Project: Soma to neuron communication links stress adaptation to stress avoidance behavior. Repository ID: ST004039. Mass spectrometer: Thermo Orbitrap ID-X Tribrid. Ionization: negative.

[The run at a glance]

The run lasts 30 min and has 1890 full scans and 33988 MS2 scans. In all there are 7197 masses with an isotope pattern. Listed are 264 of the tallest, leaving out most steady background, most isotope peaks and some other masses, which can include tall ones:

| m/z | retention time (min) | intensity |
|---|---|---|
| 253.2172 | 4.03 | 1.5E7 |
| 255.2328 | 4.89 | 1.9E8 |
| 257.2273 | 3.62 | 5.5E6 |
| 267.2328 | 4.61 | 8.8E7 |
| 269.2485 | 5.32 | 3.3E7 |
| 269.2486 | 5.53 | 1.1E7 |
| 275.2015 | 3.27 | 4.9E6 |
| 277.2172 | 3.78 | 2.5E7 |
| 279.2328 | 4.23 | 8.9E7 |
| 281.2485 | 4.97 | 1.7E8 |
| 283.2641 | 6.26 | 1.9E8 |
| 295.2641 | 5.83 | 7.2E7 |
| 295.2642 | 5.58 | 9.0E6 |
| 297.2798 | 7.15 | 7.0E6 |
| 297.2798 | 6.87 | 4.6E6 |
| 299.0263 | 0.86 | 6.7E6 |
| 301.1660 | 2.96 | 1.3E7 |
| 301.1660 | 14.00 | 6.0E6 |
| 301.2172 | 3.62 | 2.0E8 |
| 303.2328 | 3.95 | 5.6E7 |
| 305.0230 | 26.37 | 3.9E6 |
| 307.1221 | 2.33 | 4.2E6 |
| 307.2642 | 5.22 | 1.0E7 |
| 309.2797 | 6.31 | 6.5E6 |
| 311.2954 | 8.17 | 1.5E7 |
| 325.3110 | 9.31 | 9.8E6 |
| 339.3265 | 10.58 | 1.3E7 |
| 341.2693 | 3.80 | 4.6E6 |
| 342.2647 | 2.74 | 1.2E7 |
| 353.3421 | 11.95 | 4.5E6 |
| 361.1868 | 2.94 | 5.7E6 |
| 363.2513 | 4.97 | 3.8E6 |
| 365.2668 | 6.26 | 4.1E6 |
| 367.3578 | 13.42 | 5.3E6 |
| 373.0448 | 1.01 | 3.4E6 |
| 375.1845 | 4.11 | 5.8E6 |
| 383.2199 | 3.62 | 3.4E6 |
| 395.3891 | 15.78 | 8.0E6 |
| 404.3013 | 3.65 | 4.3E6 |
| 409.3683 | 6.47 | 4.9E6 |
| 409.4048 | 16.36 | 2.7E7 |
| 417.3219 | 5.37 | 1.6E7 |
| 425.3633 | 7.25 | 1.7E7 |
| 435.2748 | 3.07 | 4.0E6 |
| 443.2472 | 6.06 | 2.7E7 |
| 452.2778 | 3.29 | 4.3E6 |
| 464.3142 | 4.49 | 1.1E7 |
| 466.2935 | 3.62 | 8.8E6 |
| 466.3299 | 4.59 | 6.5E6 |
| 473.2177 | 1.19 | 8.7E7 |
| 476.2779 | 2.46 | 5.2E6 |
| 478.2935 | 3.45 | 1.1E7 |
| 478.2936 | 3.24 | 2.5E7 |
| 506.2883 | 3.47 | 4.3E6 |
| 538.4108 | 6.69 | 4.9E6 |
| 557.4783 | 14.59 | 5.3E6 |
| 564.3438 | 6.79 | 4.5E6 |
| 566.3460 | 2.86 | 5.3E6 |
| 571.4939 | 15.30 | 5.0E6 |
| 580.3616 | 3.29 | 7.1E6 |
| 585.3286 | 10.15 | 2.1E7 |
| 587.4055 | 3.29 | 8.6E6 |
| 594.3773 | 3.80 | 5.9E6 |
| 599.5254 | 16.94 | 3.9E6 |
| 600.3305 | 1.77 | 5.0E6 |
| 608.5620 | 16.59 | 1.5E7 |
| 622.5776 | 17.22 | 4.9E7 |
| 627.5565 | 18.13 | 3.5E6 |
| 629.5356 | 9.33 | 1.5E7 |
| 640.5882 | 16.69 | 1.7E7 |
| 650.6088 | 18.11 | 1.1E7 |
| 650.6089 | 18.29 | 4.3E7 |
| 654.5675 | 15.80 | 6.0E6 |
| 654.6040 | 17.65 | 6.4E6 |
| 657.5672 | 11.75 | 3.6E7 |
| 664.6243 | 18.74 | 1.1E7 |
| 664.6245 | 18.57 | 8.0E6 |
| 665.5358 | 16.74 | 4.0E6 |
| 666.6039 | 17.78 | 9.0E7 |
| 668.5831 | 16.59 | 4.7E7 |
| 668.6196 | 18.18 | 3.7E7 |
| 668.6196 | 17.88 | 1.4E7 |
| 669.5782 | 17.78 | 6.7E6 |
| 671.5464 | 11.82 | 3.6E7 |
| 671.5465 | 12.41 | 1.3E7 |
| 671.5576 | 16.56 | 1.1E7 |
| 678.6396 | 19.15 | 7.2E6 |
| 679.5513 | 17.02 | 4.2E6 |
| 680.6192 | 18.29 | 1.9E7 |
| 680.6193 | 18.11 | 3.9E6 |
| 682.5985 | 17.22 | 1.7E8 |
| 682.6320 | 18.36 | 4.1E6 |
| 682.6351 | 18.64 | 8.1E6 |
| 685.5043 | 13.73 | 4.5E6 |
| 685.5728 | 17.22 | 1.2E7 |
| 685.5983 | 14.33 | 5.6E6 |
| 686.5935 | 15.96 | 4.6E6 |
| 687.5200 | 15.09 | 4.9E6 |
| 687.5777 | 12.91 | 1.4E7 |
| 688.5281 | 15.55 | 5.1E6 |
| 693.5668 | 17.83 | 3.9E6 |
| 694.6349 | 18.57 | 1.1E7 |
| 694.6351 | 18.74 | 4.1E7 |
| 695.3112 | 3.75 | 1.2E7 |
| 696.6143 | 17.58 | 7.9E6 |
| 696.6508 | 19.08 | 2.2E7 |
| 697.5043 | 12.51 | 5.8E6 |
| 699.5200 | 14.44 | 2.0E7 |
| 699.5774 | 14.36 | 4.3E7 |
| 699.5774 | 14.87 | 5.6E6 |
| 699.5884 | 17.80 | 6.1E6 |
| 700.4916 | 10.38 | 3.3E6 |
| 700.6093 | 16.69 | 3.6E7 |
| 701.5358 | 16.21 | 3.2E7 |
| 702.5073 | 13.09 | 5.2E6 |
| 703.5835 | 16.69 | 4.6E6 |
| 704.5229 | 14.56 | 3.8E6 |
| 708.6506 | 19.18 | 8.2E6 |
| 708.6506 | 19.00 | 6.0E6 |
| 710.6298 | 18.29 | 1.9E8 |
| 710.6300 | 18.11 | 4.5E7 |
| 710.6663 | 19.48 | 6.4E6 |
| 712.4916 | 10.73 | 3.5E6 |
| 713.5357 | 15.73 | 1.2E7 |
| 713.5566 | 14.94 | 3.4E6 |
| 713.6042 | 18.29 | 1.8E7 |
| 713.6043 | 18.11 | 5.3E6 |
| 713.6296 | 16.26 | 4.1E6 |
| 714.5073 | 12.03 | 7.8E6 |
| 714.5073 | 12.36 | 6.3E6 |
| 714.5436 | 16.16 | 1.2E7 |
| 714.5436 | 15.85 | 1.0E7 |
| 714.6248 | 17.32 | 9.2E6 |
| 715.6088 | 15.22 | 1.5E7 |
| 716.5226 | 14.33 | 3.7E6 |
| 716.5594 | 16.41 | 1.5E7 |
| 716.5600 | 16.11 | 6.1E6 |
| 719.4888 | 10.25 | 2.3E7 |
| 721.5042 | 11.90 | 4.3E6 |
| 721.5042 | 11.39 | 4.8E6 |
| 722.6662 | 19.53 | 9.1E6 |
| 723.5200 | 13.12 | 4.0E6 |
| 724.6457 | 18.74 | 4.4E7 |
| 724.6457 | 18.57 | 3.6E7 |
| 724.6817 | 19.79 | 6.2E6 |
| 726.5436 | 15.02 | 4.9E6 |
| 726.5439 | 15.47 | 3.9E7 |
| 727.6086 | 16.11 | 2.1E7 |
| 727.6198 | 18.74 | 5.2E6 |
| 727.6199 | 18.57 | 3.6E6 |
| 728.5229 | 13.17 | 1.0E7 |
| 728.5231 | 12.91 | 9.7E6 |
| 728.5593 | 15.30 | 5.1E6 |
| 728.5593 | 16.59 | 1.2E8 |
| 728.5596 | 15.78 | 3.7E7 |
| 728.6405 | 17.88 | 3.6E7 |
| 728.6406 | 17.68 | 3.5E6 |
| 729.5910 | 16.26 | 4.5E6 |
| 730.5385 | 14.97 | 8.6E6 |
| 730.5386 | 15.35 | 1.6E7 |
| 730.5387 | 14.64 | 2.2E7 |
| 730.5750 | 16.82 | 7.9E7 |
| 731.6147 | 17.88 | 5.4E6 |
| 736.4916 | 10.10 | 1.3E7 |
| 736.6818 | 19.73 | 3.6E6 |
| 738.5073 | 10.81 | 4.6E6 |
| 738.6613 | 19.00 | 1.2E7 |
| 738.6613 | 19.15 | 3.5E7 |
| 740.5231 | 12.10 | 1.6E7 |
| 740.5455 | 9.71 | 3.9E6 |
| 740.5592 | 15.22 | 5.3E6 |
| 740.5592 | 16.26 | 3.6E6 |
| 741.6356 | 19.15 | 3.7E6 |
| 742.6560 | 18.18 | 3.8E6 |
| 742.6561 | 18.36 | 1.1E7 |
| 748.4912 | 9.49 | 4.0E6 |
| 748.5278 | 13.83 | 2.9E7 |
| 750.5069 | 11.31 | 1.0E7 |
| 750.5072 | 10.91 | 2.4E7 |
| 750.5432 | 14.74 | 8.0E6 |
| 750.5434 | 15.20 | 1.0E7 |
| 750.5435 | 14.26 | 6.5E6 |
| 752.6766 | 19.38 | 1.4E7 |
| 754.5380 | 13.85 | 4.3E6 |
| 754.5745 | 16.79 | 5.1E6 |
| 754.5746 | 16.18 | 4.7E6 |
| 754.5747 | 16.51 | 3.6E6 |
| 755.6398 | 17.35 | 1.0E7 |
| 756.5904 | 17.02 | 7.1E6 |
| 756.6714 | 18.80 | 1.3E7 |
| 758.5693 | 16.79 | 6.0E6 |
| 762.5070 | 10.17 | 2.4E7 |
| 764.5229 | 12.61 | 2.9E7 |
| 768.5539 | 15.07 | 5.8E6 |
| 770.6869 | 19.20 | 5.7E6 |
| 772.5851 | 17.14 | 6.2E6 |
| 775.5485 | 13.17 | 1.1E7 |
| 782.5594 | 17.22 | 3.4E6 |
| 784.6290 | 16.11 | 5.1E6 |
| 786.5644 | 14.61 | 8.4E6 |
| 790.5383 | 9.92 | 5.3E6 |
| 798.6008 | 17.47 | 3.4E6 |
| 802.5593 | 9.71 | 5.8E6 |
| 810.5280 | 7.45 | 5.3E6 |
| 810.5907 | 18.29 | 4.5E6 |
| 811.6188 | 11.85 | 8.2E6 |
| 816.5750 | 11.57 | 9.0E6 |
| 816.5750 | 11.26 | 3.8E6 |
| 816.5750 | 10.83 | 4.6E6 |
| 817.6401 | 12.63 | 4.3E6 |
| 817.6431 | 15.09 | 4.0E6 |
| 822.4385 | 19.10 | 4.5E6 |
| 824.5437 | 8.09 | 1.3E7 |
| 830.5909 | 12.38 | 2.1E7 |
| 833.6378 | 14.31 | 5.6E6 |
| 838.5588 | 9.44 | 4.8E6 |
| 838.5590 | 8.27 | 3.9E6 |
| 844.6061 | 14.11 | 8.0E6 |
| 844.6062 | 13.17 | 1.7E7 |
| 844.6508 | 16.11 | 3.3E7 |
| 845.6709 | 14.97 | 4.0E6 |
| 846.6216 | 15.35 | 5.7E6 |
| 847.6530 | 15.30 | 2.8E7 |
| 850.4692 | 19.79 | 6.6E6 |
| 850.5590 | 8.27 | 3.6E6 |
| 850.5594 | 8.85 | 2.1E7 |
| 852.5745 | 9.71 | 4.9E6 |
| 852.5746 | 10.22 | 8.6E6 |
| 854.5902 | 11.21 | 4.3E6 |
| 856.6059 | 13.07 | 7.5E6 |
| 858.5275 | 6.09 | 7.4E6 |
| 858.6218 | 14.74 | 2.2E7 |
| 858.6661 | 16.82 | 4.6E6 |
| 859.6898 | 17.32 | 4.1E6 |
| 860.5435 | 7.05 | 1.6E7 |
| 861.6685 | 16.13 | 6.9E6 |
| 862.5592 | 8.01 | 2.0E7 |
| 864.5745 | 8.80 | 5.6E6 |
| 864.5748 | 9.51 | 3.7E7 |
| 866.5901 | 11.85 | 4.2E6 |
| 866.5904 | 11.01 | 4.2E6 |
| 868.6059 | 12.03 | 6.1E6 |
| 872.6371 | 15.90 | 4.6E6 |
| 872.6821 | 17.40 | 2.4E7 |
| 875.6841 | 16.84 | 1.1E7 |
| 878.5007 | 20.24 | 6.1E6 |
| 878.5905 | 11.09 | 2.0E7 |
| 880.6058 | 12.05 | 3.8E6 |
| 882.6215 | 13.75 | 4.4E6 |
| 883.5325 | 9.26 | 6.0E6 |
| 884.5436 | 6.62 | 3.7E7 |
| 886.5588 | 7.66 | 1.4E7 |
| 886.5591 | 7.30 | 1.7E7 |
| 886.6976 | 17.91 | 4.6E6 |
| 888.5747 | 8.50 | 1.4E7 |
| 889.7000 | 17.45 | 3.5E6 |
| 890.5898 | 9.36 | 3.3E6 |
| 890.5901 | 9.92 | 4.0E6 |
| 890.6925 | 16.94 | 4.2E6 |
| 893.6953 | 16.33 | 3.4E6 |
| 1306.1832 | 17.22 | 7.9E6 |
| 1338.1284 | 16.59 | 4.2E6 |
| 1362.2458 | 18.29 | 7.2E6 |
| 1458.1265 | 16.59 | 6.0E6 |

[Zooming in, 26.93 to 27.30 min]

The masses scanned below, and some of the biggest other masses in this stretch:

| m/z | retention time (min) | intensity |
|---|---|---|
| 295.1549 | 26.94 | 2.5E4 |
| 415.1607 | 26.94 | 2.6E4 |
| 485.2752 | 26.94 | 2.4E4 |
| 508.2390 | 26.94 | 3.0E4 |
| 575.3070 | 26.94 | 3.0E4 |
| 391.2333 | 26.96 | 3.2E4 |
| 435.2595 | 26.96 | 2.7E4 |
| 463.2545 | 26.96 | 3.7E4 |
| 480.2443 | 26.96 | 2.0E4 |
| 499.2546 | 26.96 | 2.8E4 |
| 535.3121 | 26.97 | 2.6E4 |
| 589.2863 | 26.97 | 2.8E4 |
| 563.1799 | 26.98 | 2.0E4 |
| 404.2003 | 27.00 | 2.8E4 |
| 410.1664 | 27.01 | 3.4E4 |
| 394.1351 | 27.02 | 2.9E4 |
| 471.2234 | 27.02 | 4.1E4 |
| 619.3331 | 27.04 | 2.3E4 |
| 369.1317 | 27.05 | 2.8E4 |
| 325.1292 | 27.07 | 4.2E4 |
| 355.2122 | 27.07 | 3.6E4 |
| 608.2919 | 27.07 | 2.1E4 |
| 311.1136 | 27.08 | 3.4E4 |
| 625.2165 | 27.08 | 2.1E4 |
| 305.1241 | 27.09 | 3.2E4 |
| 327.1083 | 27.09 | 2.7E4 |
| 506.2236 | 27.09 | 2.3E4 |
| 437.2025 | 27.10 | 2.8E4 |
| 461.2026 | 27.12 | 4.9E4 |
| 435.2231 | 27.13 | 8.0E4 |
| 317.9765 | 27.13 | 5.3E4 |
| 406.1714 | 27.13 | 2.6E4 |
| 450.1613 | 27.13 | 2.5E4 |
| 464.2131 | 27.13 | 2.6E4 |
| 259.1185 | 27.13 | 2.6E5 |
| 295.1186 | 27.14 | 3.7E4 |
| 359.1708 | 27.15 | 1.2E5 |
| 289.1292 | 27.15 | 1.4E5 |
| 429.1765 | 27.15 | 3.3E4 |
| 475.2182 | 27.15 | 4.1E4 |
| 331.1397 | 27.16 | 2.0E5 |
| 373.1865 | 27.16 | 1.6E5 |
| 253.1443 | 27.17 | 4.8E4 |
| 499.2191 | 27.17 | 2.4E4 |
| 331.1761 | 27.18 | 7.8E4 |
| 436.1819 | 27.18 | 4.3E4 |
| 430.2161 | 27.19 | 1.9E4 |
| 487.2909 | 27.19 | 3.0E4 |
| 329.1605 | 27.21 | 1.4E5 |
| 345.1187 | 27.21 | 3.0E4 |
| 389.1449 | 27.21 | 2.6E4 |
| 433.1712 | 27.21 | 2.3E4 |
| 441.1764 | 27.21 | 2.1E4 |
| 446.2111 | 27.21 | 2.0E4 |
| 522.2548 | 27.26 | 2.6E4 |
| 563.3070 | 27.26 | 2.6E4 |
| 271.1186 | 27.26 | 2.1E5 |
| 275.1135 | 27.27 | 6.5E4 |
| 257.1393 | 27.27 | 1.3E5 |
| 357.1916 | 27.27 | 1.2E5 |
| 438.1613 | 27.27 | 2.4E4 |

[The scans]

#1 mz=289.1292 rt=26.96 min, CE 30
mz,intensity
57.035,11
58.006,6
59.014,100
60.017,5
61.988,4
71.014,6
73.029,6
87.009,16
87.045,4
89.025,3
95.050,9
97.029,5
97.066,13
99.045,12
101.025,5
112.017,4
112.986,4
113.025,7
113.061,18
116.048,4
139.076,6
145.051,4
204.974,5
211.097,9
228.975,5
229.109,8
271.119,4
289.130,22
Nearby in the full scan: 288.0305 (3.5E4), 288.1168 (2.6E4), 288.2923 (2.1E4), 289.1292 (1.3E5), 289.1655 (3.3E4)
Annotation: Ion formula C13H21O7-; adduct and structure open.
Peaks: 289.130 C13H21O7- (precursor); 271.119 C13H19O6- (H2O lost); 211.097 C11H15O4- (C2H6O3 lost); 139.076 C8H11O2- (C5H10O5 lost); 113.061 C6H9O2- (C7H12O5 lost); 113.025 C5H5O3- (C8H16O4 lost); 101.025 C4H5O3- (C9H16O4 lost); 99.045 C5H7O2- (C8H14O5 lost); 97.066 C6H9O- (C7H12O6 lost); 97.029 C5H5O2- (C8H16O5 lost); 95.050 C6H7O- (C7H14O6 lost); 87.009 C3H3O3-; 73.029 C3H5O2-; 71.014 C3H3O2-; 59.014 C2H3O2-; 57.035 C3H5O-

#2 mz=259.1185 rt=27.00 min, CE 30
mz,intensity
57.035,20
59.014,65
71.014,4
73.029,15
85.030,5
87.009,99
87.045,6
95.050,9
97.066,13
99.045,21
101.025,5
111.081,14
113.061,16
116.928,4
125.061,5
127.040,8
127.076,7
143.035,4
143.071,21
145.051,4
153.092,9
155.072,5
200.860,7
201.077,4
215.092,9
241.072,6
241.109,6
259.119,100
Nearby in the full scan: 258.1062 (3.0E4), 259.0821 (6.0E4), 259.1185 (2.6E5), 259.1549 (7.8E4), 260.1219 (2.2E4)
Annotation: Ion formula C12H19O6-; adduct and structure open.
Peaks: 259.119 C12H19O6- (precursor); 241.109 C12H17O5- (H2O lost); 215.092 C10H15O5- (C2H4O lost); 201.077 C9H13O5- (C3H6O lost); 155.072 C8H11O3- (C4H8O3 lost); 153.092 C9H13O2- (C3H6O4 lost); 145.051 C6H9O4- (C6H10O2 lost); 143.071 C7H11O3- (C5H8O3 lost); 143.035 C6H7O4- (C6H12O2 lost); 127.076 C7H11O2- (C5H8O4 lost); 127.040 C6H7O3- (C6H12O3 lost); 125.061 C7H9O2- (C5H10O4 lost); 113.061 C6H9O2- (C6H10O4 lost); 111.081 C7H11O- (C5H8O5 lost); 101.025 C4H5O3- (C8H14O3 lost); 99.045 C5H7O2- (C7H12O4 lost); 97.066 C6H9O- (C6H10O5 lost); 95.050 C6H7O- (C6H12O5 lost); 87.045 C4H7O2- (C8H12O4 lost); 87.009 C3H3O3- (C9H16O3 lost); 85.030 C4H5O2- (C8H14O4 lost); 73.029 C3H5O2- (C9H14O4 lost); 59.014 C2H3O2-; 57.035 C3H5O-

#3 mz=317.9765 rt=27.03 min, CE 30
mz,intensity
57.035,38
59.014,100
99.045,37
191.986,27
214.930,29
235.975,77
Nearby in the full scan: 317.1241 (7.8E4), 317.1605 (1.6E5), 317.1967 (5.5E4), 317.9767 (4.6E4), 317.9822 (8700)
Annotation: Likely salt cluster ion: C6H11NO8PNaK-. A better scan would help confirm this. The spectrum may be mixed.

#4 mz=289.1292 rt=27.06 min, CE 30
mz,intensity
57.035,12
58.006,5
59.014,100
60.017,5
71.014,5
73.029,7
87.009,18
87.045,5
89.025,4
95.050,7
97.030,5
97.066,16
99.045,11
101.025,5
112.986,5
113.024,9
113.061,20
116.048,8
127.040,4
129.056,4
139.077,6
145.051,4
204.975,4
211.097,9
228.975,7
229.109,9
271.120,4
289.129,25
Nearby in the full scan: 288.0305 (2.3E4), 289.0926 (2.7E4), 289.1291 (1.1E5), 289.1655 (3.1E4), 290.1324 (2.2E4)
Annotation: Ion formula probably C13H21O7-.
Peaks: 289.129 C13H21O7- (precursor); 229.109 C11H17O5- (C2H4O2 lost); 211.097 C11H15O4- (C2H6O3 lost); 145.051 C6H9O4- (C7H12O3 lost); 139.077 C8H11O2- (C5H10O5 lost); 127.040 C6H7O3- (C7H14O4 lost); 113.061 C6H9O2- (C7H12O5 lost); 113.024 C5H5O3- (C8H16O4 lost); 101.025 C4H5O3- (C9H16O4 lost); 99.045 C5H7O2- (C8H14O5 lost); 97.066 C6H9O- (C7H12O6 lost); 97.030 C5H5O2- (C8H16O5 lost); 95.050 C6H7O- (C7H14O6 lost); 89.025 C3H5O3-; 87.045 C4H7O2-; 87.009 C3H3O3-; 73.029 C3H5O2-; 71.014 C3H3O2-; 59.014 C2H3O2-; 57.035 C3H5O-

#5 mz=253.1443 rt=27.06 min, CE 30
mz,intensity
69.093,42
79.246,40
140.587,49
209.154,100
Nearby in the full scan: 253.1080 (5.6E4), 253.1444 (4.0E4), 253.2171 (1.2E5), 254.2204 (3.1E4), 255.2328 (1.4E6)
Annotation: Ion formula C14H21O4-; adduct and structure open. A better scan would help confirm this. The spectrum may be mixed.

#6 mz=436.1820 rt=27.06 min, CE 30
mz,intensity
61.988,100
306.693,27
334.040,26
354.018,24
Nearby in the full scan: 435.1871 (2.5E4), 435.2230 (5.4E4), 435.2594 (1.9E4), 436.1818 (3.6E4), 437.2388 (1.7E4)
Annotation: Ion formula probably C18H30NO11-. The spectrum may be mixed.

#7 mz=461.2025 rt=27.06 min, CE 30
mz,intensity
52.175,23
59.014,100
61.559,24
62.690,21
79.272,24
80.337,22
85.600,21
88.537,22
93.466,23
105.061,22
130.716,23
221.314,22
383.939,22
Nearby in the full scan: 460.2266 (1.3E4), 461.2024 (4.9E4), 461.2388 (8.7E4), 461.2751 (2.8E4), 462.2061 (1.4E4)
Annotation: Ion formula probably C21H33O11-. A better scan would help confirm this. Much of the strong signal is not assigned to this ion. The spectrum may be mixed.

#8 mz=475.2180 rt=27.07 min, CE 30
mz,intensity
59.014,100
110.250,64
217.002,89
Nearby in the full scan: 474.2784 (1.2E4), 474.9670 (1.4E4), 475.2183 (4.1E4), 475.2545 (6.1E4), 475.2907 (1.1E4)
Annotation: Ion formula probably C22H35O11-. This ion alone may not settle the call. Much of the strong signal is not assigned to this ion. The spectrum may be mixed.

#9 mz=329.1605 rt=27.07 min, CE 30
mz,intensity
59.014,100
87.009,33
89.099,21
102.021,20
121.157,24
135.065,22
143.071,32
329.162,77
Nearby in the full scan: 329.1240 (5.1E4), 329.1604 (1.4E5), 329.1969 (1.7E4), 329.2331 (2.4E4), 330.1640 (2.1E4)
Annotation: Ion formula probably C16H25O7-. A better scan would help confirm this.
Peaks: 329.162 C16H25O7- (precursor); 143.071 C7H11O3- (C9H14O4 lost); 87.009 C3H3O3-; 59.014 C2H3O2-

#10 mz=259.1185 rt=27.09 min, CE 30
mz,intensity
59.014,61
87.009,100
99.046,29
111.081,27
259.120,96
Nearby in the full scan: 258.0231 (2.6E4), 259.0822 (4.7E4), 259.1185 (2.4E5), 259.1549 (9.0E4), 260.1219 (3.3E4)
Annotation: Ion formula C12H19O6-; adduct and structure open.
Peaks: 259.120 C12H19O6- (precursor); 111.081 C7H11O- (C5H8O5 lost); 99.046 C5H7O2- (C7H12O4 lost); 87.009 C3H3O3- (C9H16O3 lost); 59.014 C2H3O2-

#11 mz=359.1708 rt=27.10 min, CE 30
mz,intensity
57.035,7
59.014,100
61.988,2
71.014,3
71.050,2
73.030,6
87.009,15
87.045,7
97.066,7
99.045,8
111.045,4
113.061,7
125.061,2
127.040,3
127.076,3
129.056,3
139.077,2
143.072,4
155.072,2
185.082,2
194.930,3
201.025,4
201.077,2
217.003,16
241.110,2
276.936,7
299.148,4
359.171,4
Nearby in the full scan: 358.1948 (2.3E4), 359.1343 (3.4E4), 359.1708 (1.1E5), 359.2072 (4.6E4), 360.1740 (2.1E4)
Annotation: Ion formula C17H27O8-; adduct and structure open.
Peaks: 359.171 C17H27O8- (precursor); 113.061 C6H9O2-; 111.045 C6H7O2-; 99.045 C5H7O2-; 97.066 C6H9O-; 87.045 C4H7O2-; 87.009 C3H3O3-; 73.030 C3H5O2-; 59.014 C2H3O2-; 57.035 C3H5O-

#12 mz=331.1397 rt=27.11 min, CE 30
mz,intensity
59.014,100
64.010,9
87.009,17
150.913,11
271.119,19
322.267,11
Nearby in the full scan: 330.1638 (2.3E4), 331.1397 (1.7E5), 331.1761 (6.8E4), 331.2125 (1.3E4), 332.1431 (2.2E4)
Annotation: Ion formula C15H23O8-; adduct and structure open.
Peaks: 271.119 C13H19O6- (C2H4O2 lost); 87.009 C3H3O3-; 59.014 C2H3O2-

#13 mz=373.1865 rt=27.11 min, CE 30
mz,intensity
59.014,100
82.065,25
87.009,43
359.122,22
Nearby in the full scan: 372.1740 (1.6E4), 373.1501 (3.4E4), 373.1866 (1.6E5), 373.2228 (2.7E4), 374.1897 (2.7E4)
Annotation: Ion formula C18H29O8-; adduct and structure open.
Peaks: 87.009 C3H3O3-; 59.014 C2H3O2-

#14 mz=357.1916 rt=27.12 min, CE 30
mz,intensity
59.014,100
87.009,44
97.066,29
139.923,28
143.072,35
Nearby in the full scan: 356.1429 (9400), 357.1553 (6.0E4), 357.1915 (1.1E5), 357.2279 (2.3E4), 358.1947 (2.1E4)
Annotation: Ion formula C18H29O7-; adduct and structure open.
Peaks: 97.066 C6H9O-; 87.009 C3H3O3-; 59.014 C2H3O2-

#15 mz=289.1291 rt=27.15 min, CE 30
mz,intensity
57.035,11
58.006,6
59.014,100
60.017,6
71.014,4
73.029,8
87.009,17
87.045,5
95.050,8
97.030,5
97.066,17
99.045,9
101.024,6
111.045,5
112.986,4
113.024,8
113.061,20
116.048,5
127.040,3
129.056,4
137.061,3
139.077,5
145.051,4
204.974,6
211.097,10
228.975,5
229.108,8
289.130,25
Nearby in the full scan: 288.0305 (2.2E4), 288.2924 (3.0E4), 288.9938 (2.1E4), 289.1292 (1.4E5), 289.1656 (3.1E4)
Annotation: Ion formula C13H21O7-; adduct and structure open.
Peaks: 289.130 C13H21O7- (precursor); 229.108 C11H17O5- (C2H4O2 lost); 211.097 C11H15O4- (C2H6O3 lost); 139.077 C8H11O2- (C5H10O5 lost); 113.061 C6H9O2- (C7H12O5 lost); 113.024 C5H5O3- (C8H16O4 lost); 111.045 C6H7O2- (C7H14O5 lost); 101.024 C4H5O3- (C9H16O4 lost); 99.045 C5H7O2- (C8H14O5 lost); 97.066 C6H9O- (C7H12O6 lost); 97.030 C5H5O2- (C8H16O5 lost); 95.050 C6H7O- (C7H14O6 lost); 87.045 C4H7O2-; 87.009 C3H3O3-; 73.029 C3H5O2-; 59.014 C2H3O2-; 57.035 C3H5O-

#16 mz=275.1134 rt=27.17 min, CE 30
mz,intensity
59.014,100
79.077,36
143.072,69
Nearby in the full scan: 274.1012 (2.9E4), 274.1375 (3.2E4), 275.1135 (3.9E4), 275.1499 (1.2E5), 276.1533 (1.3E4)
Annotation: Ion formula C12H19O7-; adduct and structure open.
Peaks: 143.072 C7H11O3- (C5H8O4 lost); 59.014 C2H3O2-

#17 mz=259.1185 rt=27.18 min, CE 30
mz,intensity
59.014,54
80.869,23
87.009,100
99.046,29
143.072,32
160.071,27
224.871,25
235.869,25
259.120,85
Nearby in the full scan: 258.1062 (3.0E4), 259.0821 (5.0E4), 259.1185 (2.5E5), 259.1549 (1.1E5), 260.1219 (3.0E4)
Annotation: Ion formula C12H19O6-; adduct and structure open.
Peaks: 259.120 C12H19O6- (precursor); 143.072 C7H11O3- (C5H8O3 lost); 99.046 C5H7O2- (C7H12O4 lost); 87.009 C3H3O3- (C9H16O3 lost); 59.014 C2H3O2-

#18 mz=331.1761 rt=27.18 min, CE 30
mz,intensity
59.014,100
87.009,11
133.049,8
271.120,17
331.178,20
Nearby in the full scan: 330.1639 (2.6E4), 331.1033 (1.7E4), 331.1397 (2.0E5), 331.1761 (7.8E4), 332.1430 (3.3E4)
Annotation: Ion formula C16H27O7-; adduct and structure open.
Peaks: 331.178 C16H27O7- (precursor); 87.009 C3H3O3-; 59.014 C2H3O2-

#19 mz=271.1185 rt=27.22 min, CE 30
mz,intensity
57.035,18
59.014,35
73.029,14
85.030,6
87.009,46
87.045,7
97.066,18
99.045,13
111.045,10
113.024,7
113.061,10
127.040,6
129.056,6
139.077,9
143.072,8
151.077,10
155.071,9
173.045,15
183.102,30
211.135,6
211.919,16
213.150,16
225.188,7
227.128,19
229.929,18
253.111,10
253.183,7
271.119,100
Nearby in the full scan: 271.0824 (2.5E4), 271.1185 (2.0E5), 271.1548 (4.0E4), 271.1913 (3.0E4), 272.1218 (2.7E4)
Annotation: Ion formula C13H19O6-; adduct and structure open.
Peaks: 271.119 C13H19O6- (precursor); 227.128 C12H19O4- (CO2 lost); 183.102 C10H15O3- (C3H4O3 lost); 173.045 C7H9O5- (C6H10O lost); 155.071 C8H11O3- (C5H8O3 lost); 151.077 C9H11O2- (C4H8O4 lost); 143.072 C7H11O3- (C6H8O3 lost); 139.077 C8H11O2- (C5H8O4 lost); 129.056 C6H9O3- (C7H10O3 lost); 127.040 C6H7O3- (C7H12O3 lost); 113.061 C6H9O2- (C7H10O4 lost); 113.024 C5H5O3- (C8H14O3 lost); 111.045 C6H7O2- (C7H12O4 lost); 99.045 C5H7O2- (C8H12O4 lost); 97.066 C6H9O- (C7H10O5 lost); 87.045 C4H7O2- (C9H12O4 lost); 87.009 C3H3O3- (C10H16O3 lost); 85.030 C4H5O2- (C9H14O4 lost); 73.029 C3H5O2- (C10H14O4 lost); 59.014 C2H3O2-; 57.035 C3H5O-

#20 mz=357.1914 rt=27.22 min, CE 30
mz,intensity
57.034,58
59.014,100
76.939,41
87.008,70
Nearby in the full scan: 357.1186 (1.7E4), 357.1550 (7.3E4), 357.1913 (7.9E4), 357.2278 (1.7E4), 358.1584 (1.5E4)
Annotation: Ion formula C18H29O7-; adduct and structure open.
Peaks: 87.008 C3H3O3-; 59.014 C2H3O2-; 57.034 C3H5O-

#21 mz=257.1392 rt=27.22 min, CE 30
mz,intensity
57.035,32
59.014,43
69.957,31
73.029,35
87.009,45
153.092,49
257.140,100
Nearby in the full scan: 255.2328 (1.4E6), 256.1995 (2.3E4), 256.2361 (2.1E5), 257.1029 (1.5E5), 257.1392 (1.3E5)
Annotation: Ion formula C13H21O5-; adduct and structure open.
Peaks: 257.140 C13H21O5- (precursor); 153.092 C9H13O2- (C4H8O3 lost); 87.009 C3H3O3- (C10H18O2 lost); 73.029 C3H5O2- (C10H16O3 lost); 59.014 C2H3O2- (C11H18O3 lost); 57.035 C3H5O-

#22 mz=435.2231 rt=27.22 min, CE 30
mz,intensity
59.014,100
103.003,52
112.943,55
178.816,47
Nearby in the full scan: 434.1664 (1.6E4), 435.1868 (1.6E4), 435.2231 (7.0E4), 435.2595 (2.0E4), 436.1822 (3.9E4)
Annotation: Ion formula C20H35O10-; adduct and structure open.
Peaks: 103.003 C3H3O4-; 59.014 C2H3O2-

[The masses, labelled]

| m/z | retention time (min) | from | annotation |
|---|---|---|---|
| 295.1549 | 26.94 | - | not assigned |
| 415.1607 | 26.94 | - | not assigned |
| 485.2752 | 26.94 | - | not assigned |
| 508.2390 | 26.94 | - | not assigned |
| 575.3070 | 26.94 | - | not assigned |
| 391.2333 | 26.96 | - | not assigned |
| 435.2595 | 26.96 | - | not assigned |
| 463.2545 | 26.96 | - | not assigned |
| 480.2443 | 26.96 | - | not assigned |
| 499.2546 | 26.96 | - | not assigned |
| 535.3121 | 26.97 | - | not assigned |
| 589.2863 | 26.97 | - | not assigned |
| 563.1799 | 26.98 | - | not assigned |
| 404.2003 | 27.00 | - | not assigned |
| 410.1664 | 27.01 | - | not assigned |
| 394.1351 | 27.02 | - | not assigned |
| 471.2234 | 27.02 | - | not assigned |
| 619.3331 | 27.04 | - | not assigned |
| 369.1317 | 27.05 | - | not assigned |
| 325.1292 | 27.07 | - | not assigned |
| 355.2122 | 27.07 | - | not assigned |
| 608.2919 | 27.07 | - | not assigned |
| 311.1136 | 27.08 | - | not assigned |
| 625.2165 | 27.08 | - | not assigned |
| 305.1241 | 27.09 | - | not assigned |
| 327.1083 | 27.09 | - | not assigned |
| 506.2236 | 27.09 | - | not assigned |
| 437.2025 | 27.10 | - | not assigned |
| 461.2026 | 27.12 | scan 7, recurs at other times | tentatively C21H33O11- (the spectrum may be mixed) (perhaps background, or a peak's tail) |
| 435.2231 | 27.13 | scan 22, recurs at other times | C20H35O10- (perhaps background, or a peak's tail) |
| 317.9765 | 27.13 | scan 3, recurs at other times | probably a salt cluster ion (perhaps background, or a peak's tail) |
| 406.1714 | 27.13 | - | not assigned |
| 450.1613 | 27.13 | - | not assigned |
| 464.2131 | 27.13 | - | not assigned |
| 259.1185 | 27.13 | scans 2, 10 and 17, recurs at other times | C12H19O6- (perhaps background, or a peak's tail) |
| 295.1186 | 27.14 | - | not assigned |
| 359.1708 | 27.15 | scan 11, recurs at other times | C17H27O8- (perhaps background, or a peak's tail) |
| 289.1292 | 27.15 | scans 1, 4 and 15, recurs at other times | C13H21O7- (perhaps background, or a peak's tail) |
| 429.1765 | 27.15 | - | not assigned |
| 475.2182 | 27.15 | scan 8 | tentatively C22H35O11- (the spectrum may be mixed) |
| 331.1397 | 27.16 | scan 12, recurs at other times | C15H23O8- (perhaps background, or a peak's tail) |
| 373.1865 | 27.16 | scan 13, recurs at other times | C18H29O8- (perhaps background, or a peak's tail) |
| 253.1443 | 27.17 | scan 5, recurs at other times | probably C14H21O4- (the spectrum may be mixed) (perhaps background, or a peak's tail) |
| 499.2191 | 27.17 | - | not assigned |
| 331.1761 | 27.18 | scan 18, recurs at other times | C16H27O7- (perhaps background, or a peak's tail) |
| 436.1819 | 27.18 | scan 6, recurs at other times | tentatively C18H30NO11- (the spectrum may be mixed) (perhaps background, or a peak's tail) |
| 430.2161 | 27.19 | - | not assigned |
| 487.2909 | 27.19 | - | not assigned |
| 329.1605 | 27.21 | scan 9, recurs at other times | tentatively C16H25O7- (perhaps background, or a peak's tail) |
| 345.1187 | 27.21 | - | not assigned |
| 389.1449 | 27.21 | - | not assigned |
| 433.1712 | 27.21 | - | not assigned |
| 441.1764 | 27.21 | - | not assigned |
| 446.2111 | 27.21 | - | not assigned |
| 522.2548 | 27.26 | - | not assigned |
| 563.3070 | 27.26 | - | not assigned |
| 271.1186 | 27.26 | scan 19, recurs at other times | C13H19O6- (perhaps background, or a peak's tail) |
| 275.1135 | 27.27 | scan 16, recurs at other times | C12H19O7- (perhaps background, or a peak's tail) |
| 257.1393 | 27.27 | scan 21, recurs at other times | C13H21O5- (perhaps background, or a peak's tail) |
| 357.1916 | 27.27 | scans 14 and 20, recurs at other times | C18H29O7- (perhaps background, or a peak's tail) |
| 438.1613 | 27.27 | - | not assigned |